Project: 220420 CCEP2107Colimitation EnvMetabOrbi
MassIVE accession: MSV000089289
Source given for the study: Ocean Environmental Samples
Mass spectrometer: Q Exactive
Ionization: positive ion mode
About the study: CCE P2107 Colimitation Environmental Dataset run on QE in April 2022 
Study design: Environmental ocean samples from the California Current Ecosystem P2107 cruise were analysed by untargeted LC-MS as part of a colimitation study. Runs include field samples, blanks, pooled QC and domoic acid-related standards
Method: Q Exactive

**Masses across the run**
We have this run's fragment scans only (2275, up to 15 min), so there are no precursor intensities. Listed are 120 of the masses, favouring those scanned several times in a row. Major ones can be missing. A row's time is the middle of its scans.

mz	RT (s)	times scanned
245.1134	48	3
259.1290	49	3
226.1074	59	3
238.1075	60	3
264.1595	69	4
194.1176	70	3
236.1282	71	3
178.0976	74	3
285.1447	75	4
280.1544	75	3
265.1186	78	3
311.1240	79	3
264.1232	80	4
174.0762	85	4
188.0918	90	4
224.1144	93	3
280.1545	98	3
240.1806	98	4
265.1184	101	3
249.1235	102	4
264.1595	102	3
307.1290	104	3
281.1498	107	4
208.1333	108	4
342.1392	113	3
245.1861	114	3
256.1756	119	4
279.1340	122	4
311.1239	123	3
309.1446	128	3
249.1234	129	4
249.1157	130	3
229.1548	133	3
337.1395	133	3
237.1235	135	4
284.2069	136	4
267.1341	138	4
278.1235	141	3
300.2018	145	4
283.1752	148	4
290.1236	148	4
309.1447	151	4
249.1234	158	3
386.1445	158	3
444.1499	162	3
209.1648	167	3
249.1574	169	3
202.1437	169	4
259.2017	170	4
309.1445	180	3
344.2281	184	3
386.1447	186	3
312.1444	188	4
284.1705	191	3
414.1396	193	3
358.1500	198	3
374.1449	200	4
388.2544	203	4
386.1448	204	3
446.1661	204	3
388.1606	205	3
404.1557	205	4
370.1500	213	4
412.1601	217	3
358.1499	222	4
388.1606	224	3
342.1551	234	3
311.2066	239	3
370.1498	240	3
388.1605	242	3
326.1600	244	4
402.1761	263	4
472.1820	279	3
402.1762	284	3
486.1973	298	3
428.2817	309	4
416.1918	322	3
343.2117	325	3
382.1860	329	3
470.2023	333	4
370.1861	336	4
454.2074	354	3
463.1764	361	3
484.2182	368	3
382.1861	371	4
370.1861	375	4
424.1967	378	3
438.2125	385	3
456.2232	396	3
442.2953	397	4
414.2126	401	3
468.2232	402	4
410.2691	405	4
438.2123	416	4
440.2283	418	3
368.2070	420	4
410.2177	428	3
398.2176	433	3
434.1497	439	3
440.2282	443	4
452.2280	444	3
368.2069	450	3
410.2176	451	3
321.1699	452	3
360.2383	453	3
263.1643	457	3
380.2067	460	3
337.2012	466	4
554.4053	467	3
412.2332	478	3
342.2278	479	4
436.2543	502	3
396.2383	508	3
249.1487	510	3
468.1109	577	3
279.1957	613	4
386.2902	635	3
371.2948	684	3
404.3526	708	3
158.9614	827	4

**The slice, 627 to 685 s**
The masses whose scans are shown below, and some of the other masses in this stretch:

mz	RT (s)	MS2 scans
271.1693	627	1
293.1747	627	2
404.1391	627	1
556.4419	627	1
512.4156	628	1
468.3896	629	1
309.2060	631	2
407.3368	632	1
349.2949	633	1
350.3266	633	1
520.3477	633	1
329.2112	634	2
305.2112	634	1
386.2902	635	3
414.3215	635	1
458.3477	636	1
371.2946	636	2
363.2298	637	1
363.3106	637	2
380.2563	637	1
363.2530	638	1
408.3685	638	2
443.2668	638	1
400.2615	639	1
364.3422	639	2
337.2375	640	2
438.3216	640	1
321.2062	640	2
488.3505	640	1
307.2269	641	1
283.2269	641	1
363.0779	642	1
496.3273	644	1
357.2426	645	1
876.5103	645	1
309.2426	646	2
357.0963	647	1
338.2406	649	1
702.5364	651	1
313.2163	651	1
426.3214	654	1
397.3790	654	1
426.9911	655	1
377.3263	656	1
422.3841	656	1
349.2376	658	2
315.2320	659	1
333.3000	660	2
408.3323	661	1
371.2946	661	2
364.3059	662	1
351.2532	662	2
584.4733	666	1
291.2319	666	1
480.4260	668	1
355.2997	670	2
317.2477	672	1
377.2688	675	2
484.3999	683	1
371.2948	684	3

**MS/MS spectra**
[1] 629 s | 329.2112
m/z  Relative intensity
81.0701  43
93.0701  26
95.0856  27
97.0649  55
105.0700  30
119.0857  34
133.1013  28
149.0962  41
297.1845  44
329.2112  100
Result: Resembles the [M+H]+ spectrum of 4-Androsten-11beta-ol-3,17-dione (CC12CC(O)C3C(CCC4=CC(=O)CCC43C)C1CCC2=O, m/z 303.1955); the precursor differs by +C2H2. Ion C21H29O3+, neutral C21H28O3. The link is tentative.
Peaks: m/z 81.0701 C6H9+; m/z 93.0701 C7H9+; m/z 95.0856 C7H11+; m/z 97.0649 C6H9O+; m/z 105.0700 C8H9+; m/z 119.0857 C9H11+; m/z 133.1013 C10H13+; m/z 149.0962 C10H13O+; m/z 329.2112 C21H29O3+ precursor

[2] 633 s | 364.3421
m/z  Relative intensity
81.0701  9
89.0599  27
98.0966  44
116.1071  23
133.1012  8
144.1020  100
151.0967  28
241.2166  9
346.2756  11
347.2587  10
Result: Ion formula probably C20H46NO4+. This scan alone may not settle the call.
Peaks: m/z 81.0701 C6H9+; m/z 133.1012 C10H13+; m/z 151.0967 C6H15O4+

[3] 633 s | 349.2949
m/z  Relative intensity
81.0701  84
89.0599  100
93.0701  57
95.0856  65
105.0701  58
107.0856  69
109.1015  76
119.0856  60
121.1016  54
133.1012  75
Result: Likely formula C19H40O5 ([M+H]+, ion C19H41O5+). This scan alone may not settle the call.
Peaks: m/z 81.0701 C6H9+; m/z 93.0701 C7H9+; m/z 95.0856 C7H11+; m/z 105.0701 C8H9+; m/z 107.0856 C8H11+; m/z 109.1015 C8H13+; m/z 119.0856 C9H11+; m/z 121.1016 C9H13+; m/z 133.1012 C10H13+
Ranked candidates for C19H40O5 [M+H]+: 2-[2-[2-(2-undecoxyethoxy)ethoxy]ethoxy]ethanol, CCCCCCCCCCCOCCOCCOCCOCCO 24%; none of these 76%

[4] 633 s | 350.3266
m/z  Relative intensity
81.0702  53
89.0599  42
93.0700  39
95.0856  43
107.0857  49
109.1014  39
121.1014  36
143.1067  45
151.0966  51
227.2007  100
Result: Likely formula C19H40O4 ([M+NH4]+, ion C19H44NO4+). This scan alone may not settle the call.
Peaks: m/z 81.0702 C6H9+; m/z 93.0700 C7H9+; m/z 95.0856 C7H11+; m/z 107.0857 C8H11+; m/z 109.1014 C8H13+; m/z 121.1014 C9H13+; m/z 143.1067 C8H15O2+; m/z 151.0966 C6H15O4+

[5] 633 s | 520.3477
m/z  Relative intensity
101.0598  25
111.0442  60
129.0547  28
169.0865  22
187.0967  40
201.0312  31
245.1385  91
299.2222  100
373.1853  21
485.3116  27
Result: Likely formula C26H46O9 ([M+NH4]+, ion C26H50NO9+).
Peaks: m/z 101.0598 C5H9O2+; m/z 111.0442 C6H7O2+; m/z 129.0547 C6H9O3+; m/z 169.0865 C9H13O3+; m/z 187.0967 C9H15O4+; m/z 245.1385 C12H21O5+; m/z 299.2222 C17H31O4+; m/z 485.3116 C26H45O8+

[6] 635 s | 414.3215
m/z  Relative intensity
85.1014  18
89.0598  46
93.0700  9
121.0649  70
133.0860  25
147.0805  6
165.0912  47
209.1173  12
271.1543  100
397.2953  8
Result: Likely formula C23H40O5 ([M+NH4]+, ion C23H44NO5+).
Peaks: m/z 85.1014 C6H13+; m/z 93.0700 C7H9+; m/z 121.0649 C8H9O+; m/z 147.0805 C10H11O+; m/z 165.0912 C10H13O2+; m/z 209.1173 C12H17O3+; m/z 271.1543 C14H23O5+; m/z 397.2953 C23H41O5+

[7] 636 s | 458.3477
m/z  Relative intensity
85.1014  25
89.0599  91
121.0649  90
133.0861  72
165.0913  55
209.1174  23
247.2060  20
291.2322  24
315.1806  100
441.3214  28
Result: Likely formula C25H44O6 ([M+NH4]+, ion C25H48NO6+).
Peaks: m/z 85.1014 C6H13+; m/z 121.0649 C8H9O+; m/z 165.0913 C10H13O2+; m/z 209.1174 C12H17O3+; m/z 247.2060 C17H27O+; m/z 315.1806 C16H27O6+; m/z 441.3214 C25H45O6+
Ranked candidates for C25H44O6 [M+NH4]+: CCCCCCC(C)(C)c1ccc(OCCOCCOCCOCCOCCO)cc1 28%; CCCCCCCCCc1ccc(OCCOCCOCCOCCOCCO)cc1 14%; none of these 58%

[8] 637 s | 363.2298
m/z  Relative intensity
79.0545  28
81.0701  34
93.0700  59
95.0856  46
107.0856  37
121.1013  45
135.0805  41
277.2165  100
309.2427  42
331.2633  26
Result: Low-mass fragments fit 135.0805 C9H11O+, 121.1013 C9H13+, 107.0856 C8H11+, 95.0856 C7H11+, 93.0700 C7H9+, 81.0701 C6H9+, 79.0545 C6H7+. Tentative formulas, best first: C18H36O5P+, score 0.39.

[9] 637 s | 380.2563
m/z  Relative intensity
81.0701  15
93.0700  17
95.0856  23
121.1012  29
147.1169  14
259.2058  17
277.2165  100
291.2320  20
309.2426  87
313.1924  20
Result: Low-mass fragments fit 147.1169 C11H15+, 121.1012 C9H13+, 95.0856 C7H11+, 93.0700 C7H9+, 81.0701 C6H9+. Tentative formulas, best first: C18H39NO5P+, score 0.39.

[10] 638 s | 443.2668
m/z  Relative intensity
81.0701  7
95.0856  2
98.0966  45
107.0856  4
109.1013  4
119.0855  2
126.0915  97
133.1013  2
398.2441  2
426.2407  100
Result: Precursor loses NH3 to 426.2407. Low-mass fragments fit 126.0915 C7H12NO+, 98.0966 C6H12N+, 81.0701 C6H9+. Tentative formulas, best first: C27H36N2NaO2+, score 0.39.

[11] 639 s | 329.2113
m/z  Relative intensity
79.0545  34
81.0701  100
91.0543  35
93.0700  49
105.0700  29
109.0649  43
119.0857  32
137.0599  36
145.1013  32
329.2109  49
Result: Level 3: related to the [M+H]+ ion of Norethindrone, C#CC1(O)CCC2C3CCC4=CC(=O)CCC4C3CCC21C, with +CH2O (+30.0106 Da). Formula C21H28O3, [M+H]+. The scaffold is a hypothesis.
Peaks: m/z 79.0545 C6H7+; m/z 81.0701 C6H9+; m/z 91.0543 C7H7+; m/z 93.0700 C7H9+; m/z 105.0700 C8H9+; m/z 109.0649 C7H9O+; m/z 119.0857 C9H11+; m/z 137.0599 C8H9O2+; m/z 145.1013 C11H13+; m/z 329.2109 C21H29O3+ precursor

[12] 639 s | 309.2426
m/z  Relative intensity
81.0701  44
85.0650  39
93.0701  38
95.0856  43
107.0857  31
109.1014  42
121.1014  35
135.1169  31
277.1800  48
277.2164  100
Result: Likely formula C19H32O3 ([M+H]+, ion C19H33O3+).
Peaks: m/z 81.0701 C6H9+; m/z 85.0650 C5H9O+; m/z 93.0701 C7H9+; m/z 95.0856 C7H11+; m/z 107.0857 C8H11+; m/z 109.1014 C8H13+; m/z 121.1014 C9H13+; m/z 135.1169 C10H15+; m/z 277.2164 C18H29O2+

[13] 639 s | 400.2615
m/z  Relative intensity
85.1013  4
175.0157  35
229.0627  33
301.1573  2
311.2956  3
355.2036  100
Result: Precursor loses C2H7N to 355.2036. Tentative formulas, best first: C21H39NO4P+, score 0.87. Under C21H39NO4P+: fragments: 355.2036 C19H32O4P+, 229.0627 C10H14O4P+, 175.0157 C6H8O4P+.

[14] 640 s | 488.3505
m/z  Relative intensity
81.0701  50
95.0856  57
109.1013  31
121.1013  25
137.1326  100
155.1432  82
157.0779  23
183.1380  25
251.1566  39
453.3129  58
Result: Precursor loses H2O + NH3 to 453.3129. Low-mass fragments fit 155.1432 C10H19O+, 137.1326 C10H17+, 121.1013 C9H13+, 109.1013 C8H13+, 95.0856 C7H11+, 81.0701 C6H9+. Tentative formulas, best first: C27H51ClNO4+, score 0.44.

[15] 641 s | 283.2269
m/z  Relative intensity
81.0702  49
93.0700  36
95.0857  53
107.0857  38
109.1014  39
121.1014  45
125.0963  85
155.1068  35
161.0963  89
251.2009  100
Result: Tentatively the lipid FA 16:2;O methyl ester (C17H30O3, [M+H]+).
Peaks: m/z 81.0702 C6H9+; m/z 93.0700 C7H9+; m/z 95.0857 C7H11+; m/z 107.0857 C8H11+; m/z 109.1014 C8H13+; m/z 121.1014 C9H13+; m/z 125.0963 C8H13O+; m/z 155.1068 C9H15O2+; m/z 251.2009 C16H27O2+

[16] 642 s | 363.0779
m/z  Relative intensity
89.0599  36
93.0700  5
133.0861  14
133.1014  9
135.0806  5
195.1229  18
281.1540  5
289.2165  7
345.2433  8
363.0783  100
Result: Low-mass fragments fit 135.0806 C9H11O+, 133.1014 C10H13+, 133.0861 C6H13O3+, 93.0700 C7H9+, 89.0599 C4H9O2+. Possible markers: 133.0861 (polyethylene glycol unit), 89.0599 (polyethylene glycol unit). Tentative formulas, best first: C14H20ClN2O5S+, score 0.13.

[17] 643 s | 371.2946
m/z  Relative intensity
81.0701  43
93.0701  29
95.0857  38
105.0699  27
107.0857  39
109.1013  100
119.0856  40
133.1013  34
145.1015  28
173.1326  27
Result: Ion formula C25H39O2+; adduct and structure open.
Peaks: m/z 81.0701 C6H9+; m/z 93.0701 C7H9+; m/z 95.0857 C7H11+; m/z 105.0699 C8H9+; m/z 107.0857 C8H11+; m/z 109.1013 C8H13+; m/z 119.0856 C9H11+; m/z 133.1013 C10H13+; m/z 145.1015 C11H13+; m/z 173.1326 C13H17+

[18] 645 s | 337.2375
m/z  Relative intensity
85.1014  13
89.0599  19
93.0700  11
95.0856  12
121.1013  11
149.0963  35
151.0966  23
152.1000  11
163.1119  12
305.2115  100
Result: Likely formula C20H32O4 ([M+H]+, ion C20H33O4+).
Peaks: m/z 85.1014 C6H13+; m/z 93.0700 C7H9+; m/z 95.0856 C7H11+; m/z 121.1013 C9H13+; m/z 149.0963 C10H13O+; m/z 151.0966 C6H15O4+; m/z 163.1119 C11H15O+; m/z 305.2115 C19H29O3+

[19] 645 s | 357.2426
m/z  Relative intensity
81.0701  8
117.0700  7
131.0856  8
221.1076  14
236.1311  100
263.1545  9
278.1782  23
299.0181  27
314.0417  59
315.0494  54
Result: Ion formula probably C23H33O3+. This scan alone may not settle the call. Much of the strong signal is not assigned to this ion.

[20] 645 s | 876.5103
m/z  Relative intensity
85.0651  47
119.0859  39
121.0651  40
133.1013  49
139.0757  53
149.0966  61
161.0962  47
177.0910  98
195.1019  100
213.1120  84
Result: Tentatively CC1=CC(C)CC2(C)CCC(O2)C23CCC(C)(CC(O2)C2OC(C)(CC2=O)C2OC4(CCCC(O4)C(C)C(=O)OC4CC(C5(O)OCCC(C)C5O)OC4C=C1)CCC2O)O3 or a related isomer (C47H70O14, [M+NH4]+).
Peaks: m/z 85.0651 C5H9O+; m/z 119.0859 C9H11+; m/z 121.0651 C8H9O+; m/z 133.1013 C10H13+; m/z 139.0757 C8H11O2+; m/z 149.0966 C10H13O+; m/z 161.0962 C11H13O+; m/z 177.0910 C11H13O2+; m/z 195.1019 C11H15O3+; m/z 213.1120 C11H17O4+

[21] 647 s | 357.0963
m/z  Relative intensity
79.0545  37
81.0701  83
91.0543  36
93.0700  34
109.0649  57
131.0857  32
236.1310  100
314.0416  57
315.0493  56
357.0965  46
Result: Precursor loses C3H6 to 315.0493. Low-mass fragments fit 131.0857 C10H11+, 109.0649 C7H9O+, 93.0700 C7H9+, 91.0543 C7H7+, 81.0701 C6H9+, 79.0545 C6H7+. Possible markers: 91.0543 (benzyl or tropylium). Tentative formulas, best first: C19H22BrN2+, score 0.34.

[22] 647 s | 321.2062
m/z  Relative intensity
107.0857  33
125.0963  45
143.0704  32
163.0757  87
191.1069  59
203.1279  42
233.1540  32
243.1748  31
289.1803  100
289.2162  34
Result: Likely formula C19H28O4 ([M+H]+, ion C19H29O4+).
Peaks: m/z 107.0857 C8H11+; m/z 125.0963 C8H13O+; m/z 143.0704 C7H11O3+; m/z 163.0757 C10H11O2+; m/z 191.1069 C12H15O2+; m/z 203.1279 C10H19O4+; m/z 233.1540 C15H21O2+; m/z 243.1748 C17H23O+; m/z 289.1803 C18H25O3+

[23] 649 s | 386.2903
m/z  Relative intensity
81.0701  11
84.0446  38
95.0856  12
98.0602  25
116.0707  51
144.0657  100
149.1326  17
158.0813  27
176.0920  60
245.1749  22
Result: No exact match. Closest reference: aminoadipic-acid-C14:0, CCCCCCCCCCCCCC(=O)NC(CCCC(=O)O)C(=O)O ([M+H]+ 372.2744), shifted by +14.0157 (+CH2). Likely C21H39NO5, observed as [M+H]+. The scaffold is a hypothesis.
Peaks: m/z 81.0701 C6H9+; m/z 84.0446 C4H6NO+; m/z 95.0856 C7H11+; m/z 98.0602 C5H8NO+; m/z 116.0707 C5H10NO2+; m/z 144.0657 C6H10NO3+; m/z 158.0813 C7H12NO3+; m/z 176.0920 C7H14NO4+

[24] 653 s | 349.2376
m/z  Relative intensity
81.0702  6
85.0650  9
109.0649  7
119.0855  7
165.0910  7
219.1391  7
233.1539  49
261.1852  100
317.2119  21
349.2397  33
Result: Ion formula C21H33O4+; adduct and structure open.
Peaks: m/z 81.0702 C6H9+; m/z 85.0650 C5H9O+; m/z 109.0649 C7H9O+; m/z 119.0855 C9H11+; m/z 165.0910 C10H13O2+; m/z 219.1391 C14H19O2+; m/z 233.1539 C15H21O2+; m/z 261.1852 C17H25O2+; m/z 317.2119 C20H29O3+; m/z 349.2397 C21H33O4+ precursor

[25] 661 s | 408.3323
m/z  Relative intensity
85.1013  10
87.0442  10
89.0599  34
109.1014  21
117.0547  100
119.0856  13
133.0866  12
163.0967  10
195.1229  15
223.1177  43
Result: Likely formula C21H42O6 ([M+NH4]+, ion C21H46NO6+). Class: Carboxylic acids and derivatives.
Peaks: m/z 85.1013 C6H13+; m/z 87.0442 C4H7O2+; m/z 109.1014 C8H13+; m/z 117.0547 C5H9O3+; m/z 119.0856 C9H11+; m/z 163.0967 C7H15O4+; m/z 195.1229 C8H19O5+; m/z 223.1177 C9H19O6+
Ranked candidates for C21H42O6 [M+NH4]+: methyl 2-[2-[2-(2-dodecoxyethoxy)ethoxy]ethoxy]acetate, CCCCCCCCCCCCOCCOCCOCCOCC(=O)OC 46%; 2-[2-[2-(2-dodecoxyethoxy)ethoxy]ethoxy]ethyl formate, CCCCCCCCCCCCOCCOCCOCCOCCOC=O 5%; none of these 49%

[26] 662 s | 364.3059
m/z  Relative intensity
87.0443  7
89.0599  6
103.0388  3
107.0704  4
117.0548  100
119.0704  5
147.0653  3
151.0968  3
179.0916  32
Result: Ion formula C19H42NO5+; adduct and structure open.
Peaks: m/z 87.0443 C4H7O2+; m/z 117.0548 C5H9O3+; m/z 119.0704 C5H11O3+; m/z 179.0916 C7H15O5+

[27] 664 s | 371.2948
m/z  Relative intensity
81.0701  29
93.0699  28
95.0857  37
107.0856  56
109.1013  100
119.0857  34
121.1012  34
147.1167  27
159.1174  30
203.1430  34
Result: Ion formula C25H39O2+; adduct and structure open.
Peaks: m/z 81.0701 C6H9+; m/z 93.0699 C7H9+; m/z 95.0857 C7H11+; m/z 107.0856 C8H11+; m/z 109.1013 C8H13+; m/z 119.0857 C9H11+; m/z 121.1012 C9H13+; m/z 147.1167 C11H15+; m/z 159.1174 C12H15+; m/z 203.1430 C14H19O+

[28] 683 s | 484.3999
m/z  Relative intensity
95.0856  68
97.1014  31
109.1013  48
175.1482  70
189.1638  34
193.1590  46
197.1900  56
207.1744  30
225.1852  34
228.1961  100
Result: Ion formula probably C28H54NO5+.
Peaks: m/z 95.0856 C7H11+; m/z 97.1014 C7H13+; m/z 109.1013 C8H13+; m/z 175.1482 C13H19+; m/z 189.1638 C14H21+; m/z 193.1590 C13H21O+; m/z 197.1900 C13H25O+; m/z 207.1744 C14H23O+; m/z 225.1852 C14H25O2+; m/z 228.1961 C13H26NO2+

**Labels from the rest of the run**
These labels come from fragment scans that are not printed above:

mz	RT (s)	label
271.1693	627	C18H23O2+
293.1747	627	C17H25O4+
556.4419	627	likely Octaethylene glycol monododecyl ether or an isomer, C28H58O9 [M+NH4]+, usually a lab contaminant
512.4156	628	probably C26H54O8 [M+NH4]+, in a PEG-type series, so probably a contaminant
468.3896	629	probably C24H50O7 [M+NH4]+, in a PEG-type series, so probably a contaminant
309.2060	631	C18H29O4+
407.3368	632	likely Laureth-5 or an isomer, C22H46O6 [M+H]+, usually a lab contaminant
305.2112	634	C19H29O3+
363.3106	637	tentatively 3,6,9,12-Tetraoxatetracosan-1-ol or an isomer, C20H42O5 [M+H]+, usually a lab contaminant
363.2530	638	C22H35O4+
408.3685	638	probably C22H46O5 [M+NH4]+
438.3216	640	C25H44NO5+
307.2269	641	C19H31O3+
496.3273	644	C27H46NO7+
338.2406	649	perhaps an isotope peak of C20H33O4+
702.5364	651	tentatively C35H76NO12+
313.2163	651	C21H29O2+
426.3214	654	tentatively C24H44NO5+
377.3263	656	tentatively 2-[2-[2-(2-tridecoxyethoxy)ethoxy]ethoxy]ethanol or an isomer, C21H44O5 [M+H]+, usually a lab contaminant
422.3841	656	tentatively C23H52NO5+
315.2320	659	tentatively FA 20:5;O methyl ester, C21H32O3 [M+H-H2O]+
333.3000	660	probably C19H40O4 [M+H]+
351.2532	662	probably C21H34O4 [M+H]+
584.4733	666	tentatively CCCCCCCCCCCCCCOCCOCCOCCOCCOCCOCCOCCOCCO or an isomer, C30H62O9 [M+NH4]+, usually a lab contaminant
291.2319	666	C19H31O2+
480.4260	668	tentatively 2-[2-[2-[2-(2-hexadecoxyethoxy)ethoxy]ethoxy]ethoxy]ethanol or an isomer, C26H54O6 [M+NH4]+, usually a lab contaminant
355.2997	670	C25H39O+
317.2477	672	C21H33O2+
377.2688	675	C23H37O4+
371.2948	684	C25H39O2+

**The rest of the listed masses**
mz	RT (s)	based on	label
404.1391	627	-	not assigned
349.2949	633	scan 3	probably C19H40O5 [M+H]+
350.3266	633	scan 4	probably C19H40O4 [M+NH4]+
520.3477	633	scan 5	probably C26H46O9 [M+NH4]+
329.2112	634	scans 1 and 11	probably C21H28O3 [M+H]+
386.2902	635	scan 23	probably C21H39NO5 [M+H]+
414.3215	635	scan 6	probably C23H40O5 [M+NH4]+
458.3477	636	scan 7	probably C25H44O6 [M+NH4]+
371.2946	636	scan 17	C25H39O2+
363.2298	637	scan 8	not assigned
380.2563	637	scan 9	not assigned
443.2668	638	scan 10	not assigned
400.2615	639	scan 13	not assigned
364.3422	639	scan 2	tentatively C20H46NO4+
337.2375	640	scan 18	probably C20H32O4 [M+H]+
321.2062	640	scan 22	probably C19H28O4 [M+H]+
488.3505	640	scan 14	not assigned
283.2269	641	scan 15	tentatively FA 16:2;O methyl ester, C17H30O3 [M+H]+
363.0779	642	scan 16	not assigned
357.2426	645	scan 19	tentatively C23H33O3+ (the spectrum may be mixed)
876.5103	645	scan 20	tentatively CC1=CC(C)CC2(C)CCC(O2)C23CCC(C)(CC(O2)C2OC(C)(CC2=O)C2OC4(CCCC(O4)C(C)C(=O)OC4CC(C5(O)OCCC(C)C5O)OC4C=C1)CCC2O)O3 or an isomer, C47H70O14 [M+NH4]+
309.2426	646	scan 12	probably C19H32O3 [M+H]+
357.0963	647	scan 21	not assigned
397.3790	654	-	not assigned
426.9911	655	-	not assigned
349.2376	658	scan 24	C21H33O4+
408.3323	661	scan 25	probably C21H42O6 [M+NH4]+
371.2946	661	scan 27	C25H39O2+
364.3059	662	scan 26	C19H42NO5+
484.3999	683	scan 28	tentatively C28H54NO5+